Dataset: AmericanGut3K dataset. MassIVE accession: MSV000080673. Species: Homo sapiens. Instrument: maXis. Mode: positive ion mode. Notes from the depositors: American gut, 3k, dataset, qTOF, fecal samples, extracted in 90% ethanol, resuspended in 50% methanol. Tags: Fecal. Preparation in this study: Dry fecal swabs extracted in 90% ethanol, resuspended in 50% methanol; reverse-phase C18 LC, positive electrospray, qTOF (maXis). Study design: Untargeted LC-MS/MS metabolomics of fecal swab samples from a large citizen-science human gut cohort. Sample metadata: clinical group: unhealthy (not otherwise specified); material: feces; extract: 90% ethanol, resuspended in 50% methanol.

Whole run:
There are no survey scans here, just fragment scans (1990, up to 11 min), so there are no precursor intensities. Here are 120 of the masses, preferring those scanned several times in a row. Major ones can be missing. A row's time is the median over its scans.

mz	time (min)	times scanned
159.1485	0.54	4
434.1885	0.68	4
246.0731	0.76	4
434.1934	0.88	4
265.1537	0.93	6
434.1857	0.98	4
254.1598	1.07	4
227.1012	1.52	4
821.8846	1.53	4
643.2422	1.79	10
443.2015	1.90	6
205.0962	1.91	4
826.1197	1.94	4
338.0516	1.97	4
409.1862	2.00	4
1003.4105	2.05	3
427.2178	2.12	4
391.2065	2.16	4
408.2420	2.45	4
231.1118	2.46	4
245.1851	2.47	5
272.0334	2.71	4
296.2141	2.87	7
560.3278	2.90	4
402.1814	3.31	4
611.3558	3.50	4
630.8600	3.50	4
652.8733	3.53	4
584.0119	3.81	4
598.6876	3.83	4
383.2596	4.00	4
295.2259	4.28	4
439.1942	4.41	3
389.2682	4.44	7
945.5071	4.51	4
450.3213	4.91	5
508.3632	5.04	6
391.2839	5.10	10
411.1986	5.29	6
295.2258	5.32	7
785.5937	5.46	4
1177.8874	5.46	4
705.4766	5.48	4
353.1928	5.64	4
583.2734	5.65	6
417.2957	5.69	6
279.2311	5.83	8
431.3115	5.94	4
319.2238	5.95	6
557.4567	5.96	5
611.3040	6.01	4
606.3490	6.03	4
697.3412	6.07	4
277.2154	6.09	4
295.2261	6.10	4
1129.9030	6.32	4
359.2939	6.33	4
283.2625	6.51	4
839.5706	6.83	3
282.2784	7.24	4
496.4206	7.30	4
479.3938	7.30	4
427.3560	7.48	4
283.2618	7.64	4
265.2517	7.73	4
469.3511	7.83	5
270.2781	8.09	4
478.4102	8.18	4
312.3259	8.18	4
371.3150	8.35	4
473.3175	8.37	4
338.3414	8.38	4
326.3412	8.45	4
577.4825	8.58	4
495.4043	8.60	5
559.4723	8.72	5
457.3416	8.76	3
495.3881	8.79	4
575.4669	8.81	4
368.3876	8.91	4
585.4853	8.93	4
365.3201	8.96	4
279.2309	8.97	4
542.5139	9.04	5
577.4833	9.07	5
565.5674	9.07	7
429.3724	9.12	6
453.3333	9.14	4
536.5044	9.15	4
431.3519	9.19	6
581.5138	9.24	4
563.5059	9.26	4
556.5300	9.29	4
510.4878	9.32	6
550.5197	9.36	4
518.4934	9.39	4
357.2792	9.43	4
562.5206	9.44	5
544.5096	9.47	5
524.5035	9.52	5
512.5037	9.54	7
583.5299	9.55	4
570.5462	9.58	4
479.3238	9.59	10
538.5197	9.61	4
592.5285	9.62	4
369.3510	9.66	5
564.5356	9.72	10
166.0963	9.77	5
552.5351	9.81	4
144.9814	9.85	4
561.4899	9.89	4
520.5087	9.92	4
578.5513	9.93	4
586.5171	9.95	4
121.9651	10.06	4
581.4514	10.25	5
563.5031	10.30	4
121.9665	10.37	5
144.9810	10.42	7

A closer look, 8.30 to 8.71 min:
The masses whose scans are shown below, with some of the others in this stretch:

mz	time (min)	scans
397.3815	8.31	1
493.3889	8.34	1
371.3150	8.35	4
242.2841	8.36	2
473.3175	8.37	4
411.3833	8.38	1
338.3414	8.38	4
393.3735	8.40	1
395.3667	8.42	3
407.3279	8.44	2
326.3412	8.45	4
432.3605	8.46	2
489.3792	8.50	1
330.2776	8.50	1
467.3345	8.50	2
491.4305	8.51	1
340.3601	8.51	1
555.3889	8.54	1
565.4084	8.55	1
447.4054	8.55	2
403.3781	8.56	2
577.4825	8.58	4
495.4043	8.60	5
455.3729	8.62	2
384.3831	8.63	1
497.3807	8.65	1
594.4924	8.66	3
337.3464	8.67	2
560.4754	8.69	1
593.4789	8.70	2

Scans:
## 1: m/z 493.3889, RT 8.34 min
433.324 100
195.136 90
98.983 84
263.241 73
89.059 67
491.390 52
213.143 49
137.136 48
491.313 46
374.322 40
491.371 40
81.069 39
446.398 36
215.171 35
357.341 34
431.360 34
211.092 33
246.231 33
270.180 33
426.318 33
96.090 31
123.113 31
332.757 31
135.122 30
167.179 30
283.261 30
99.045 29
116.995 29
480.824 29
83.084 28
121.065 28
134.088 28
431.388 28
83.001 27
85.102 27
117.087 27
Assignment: Best ion formula, uncertain: C30H53O5+.

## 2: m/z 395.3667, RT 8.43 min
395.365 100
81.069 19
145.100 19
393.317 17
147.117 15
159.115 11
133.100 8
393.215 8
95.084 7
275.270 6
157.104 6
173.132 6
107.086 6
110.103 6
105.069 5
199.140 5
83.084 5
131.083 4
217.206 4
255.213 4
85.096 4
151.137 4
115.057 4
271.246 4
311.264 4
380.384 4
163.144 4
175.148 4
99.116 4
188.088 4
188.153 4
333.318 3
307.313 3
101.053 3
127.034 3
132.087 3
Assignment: Best ion formula, uncertain: C29H47+. This scan alone may not settle the call.

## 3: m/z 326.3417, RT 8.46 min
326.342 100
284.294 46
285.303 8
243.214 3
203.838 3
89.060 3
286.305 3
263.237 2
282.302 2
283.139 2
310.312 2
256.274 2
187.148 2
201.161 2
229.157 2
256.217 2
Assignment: Best ion formula, uncertain: C21H44NO+. (p = 0.80).
Fragment ions: 284.294: C18H38NO+; 326.342: C21H44NO+ (precursor)

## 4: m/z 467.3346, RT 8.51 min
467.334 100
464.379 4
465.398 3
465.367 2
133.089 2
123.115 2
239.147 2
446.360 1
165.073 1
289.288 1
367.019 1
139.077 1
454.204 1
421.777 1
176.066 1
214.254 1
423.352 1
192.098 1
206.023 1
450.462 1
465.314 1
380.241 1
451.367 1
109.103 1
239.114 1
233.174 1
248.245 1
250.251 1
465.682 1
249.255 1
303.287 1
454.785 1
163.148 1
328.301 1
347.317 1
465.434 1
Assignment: Best ion formula, uncertain: C27H47O6+. This scan alone may not settle the call.

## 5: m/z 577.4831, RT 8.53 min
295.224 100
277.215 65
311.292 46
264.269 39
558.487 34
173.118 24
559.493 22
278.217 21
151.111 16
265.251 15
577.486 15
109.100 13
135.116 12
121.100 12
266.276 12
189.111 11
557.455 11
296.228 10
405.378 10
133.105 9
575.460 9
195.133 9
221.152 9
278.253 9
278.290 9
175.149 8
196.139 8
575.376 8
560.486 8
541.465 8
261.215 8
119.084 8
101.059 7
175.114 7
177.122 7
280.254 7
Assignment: Best ion formula, uncertain: C36H65O5+. (p = 0.57).
Fragment ions: 101.059: C5H9O2+; 109.100: C8H13+; 119.084: C9H11+; 121.100: C9H13+; 135.116: C10H15+; 151.111: C10H15O+; 173.118: C9H17O3+; 189.111: C9H17O4+; 221.152: C14H21O2+; 265.251: C18H33O+; 277.215: C18H29O2+; 295.224: C18H31O3+; 311.292: C20H39O2+; 577.486: C36H65O5+ (precursor)

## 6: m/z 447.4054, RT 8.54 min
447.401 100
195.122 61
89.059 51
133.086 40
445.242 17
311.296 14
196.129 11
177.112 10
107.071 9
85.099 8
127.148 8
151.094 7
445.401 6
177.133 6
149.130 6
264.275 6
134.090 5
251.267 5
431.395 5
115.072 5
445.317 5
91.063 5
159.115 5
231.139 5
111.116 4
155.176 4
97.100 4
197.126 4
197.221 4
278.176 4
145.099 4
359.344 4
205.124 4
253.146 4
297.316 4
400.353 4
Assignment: C26H55O5+; most likely C26H54O5 as [M+H]+. No structure assigned. This scan alone may not settle the call. (p = 0.78).
Ranked candidates for C26H54O5 [M+H]+: 2-[2-[2-(2-octadecoxyethoxy)ethoxy]ethoxy]ethanol, CCCCCCCCCCCCCCCCCCOCCOCCOCCOCCO 0.27; 1-[2-[2-[2-(2-octoxyethoxy)ethoxy]ethoxy]ethoxy]decane, CCCCCCCCCCOCCOCCOCCOCCOCCCCCCCC 0.05; 1-[2-[2-[2-(2-hexoxyethoxy)ethoxy]ethoxy]ethoxy]dodecane, CCCCCCCCCCCCOCCOCCOCCOCCOCCCCCC 0.04; 1-[2-[2-[2-(2-pentoxyethoxy)ethoxy]ethoxy]ethoxy]tridecane, CCCCCCCCCCCCCOCCOCCOCCOCCOCCCCC 0.04; not listed 0.60
Fragment ions: 97.100: C7H13+; 107.071: C4H11O3+; 111.116: C8H15+; 127.148: C9H19+; 159.115: C12H15+; 195.122: C8H19O5+; 447.401: C26H55O5+ (precursor)

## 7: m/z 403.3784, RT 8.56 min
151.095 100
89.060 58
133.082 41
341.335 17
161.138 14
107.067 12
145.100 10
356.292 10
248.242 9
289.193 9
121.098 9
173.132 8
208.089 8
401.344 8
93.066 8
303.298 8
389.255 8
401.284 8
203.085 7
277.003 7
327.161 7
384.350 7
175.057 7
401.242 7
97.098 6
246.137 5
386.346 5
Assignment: C24H51O4+; most likely C24H50O4 as [M+H]+. No structure assigned. (p = 0.82). Likely class: Organooxygen compounds.
Ranked candidates for C24H50O4 [M+H]+: 2-[2-(2-octadecoxyethoxy)ethoxy]ethanol, CCCCCCCCCCCCCCCCCCOCCOCCOCCO 0.43; not listed 0.57
Fragment ions: 151.095: C6H15O4+

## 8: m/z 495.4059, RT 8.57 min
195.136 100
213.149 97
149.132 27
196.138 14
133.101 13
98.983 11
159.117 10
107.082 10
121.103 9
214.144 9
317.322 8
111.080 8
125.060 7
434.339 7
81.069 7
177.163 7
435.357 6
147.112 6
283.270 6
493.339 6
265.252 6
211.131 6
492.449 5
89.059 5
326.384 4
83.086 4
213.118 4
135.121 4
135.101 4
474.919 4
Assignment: Best ion formula, uncertain: C30H55O5+. This scan alone may not settle the call. (p = 0.77).
Fragment ions: 81.069: C6H9+; 83.086: C6H11+; 111.080: C7H11O+; 125.060: C7H9O2+; 133.101: C10H13+; 135.101: C6H15O3+; 149.132: C11H17+; 159.117: C12H15+; 177.163: C13H21+; 195.136: C12H19O2+; 211.131: C12H19O3+; 265.252: C18H33O+

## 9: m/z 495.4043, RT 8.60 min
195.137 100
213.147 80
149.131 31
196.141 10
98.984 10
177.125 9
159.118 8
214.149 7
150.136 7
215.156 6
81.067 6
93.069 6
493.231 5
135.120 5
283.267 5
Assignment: Best ion formula, uncertain: C30H55O5+. This scan alone may not settle the call. (p = 0.80).
Fragment ions: 93.069: C7H9+; 149.131: C11H17+; 195.137: C12H19O2+; 213.147: C12H21O3+

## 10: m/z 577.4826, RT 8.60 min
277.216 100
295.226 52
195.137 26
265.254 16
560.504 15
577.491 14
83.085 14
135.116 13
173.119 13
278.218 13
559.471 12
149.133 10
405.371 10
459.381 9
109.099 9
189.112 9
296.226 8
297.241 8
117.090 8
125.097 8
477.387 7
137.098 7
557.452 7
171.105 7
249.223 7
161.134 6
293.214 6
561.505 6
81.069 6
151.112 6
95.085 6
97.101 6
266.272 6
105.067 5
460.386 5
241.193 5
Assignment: Ion formula C36H65O5+; adduct and structure open. (p = 0.98).
Fragment ions: 81.069: C6H9+; 83.085: C6H11+; 95.085: C7H11+; 97.101: C7H13+; 109.099: C8H13+; 117.090: C6H13O2+; 125.097: C8H13O+; 135.116: C10H15+; 189.112: C9H17O4+; 195.137: C12H19O2+; 241.193: C18H25+; 277.216: C18H29O2+; 295.226: C18H31O3+; 297.241: C18H33O3+; 405.371: C27H49O2+; 459.381: C30H51O3+; 477.387: C30H53O4+; 559.471: C36H63O4+

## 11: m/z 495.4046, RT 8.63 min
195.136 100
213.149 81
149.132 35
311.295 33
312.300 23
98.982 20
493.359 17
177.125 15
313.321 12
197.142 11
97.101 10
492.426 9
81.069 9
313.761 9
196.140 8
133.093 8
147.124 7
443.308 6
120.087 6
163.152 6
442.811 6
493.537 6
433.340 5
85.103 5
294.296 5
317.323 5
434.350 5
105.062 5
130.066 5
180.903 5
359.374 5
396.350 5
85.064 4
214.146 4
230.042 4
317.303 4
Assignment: Best ion formula, uncertain: C30H55O5+. (p = 0.81).
Fragment ions: 81.069: C6H9+; 85.064: C5H9O+; 97.101: C7H13+; 149.132: C11H17+; 195.136: C12H19O2+; 311.295: C20H39O2+; 317.303: C19H41O3+

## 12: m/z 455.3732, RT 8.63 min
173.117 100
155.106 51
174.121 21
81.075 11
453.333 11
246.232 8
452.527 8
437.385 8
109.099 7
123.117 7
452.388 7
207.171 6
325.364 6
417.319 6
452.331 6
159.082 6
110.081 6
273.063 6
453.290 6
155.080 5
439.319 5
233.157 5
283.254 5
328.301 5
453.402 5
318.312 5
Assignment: Best ion formula, uncertain: C27H51O5+.
Fragment ions: 155.106: C9H15O2+; 173.117: C9H17O3+; 207.171: C14H23O+

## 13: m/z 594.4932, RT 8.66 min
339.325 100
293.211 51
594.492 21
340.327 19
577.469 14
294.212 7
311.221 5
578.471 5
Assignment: Best ion formula, uncertain: C32H68NO8+. Another ion of the same compound would help confirm this.

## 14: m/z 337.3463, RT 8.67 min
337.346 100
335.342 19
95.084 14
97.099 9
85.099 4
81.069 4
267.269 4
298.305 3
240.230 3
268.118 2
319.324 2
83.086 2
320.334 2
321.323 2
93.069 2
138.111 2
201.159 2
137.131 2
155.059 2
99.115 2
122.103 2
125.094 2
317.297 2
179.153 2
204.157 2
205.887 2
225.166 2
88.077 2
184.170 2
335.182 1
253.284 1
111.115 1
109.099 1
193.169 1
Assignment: Best ion formula, uncertain: C23H45O+. This scan alone may not settle the call.

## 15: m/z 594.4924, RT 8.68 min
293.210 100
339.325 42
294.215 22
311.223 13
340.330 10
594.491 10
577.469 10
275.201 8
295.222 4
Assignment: C32H68NO8+; most likely C32H64O8 as [M+NH4]+. No structure assigned. This scan alone may not settle the call. (p = 0.74).
Ranked candidates for C32H64O8 [M+NH4]+: CCCCCCCCCCCCCCCCCCCC(=O)OCCOCCOCCOCCOCCOCCO (in silico) 0.14; not listed 0.86
Fragment ions: 275.201: C18H27O2+; 293.210: C18H29O3+; 594.491: C32H68NO8+ (precursor)

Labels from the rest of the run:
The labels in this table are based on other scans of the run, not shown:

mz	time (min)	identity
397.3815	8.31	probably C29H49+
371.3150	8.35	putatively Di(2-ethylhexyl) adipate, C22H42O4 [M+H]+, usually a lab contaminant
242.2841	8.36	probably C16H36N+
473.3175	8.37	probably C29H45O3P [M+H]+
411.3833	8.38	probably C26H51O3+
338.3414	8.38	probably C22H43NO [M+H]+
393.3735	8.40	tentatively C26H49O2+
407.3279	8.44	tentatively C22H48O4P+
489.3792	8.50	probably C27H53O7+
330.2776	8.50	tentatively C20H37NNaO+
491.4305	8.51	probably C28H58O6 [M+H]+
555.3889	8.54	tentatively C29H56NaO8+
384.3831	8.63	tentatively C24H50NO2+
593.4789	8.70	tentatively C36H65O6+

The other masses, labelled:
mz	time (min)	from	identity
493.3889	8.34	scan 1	tentatively C30H53O5+
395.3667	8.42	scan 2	tentatively C29H47+
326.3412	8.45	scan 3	tentatively C21H44NO+
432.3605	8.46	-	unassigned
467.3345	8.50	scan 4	tentatively C27H47O6+
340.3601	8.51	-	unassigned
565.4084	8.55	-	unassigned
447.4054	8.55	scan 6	probably C26H54O5 [M+H]+
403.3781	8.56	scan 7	probably C24H50O4 [M+H]+
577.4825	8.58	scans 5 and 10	tentatively C36H65O5+
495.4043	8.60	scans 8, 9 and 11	tentatively C30H55O5+
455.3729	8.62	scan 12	tentatively C27H51O5+
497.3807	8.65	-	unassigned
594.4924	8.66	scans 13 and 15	probably C32H64O8 [M+NH4]+
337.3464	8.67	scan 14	tentatively C23H45O+
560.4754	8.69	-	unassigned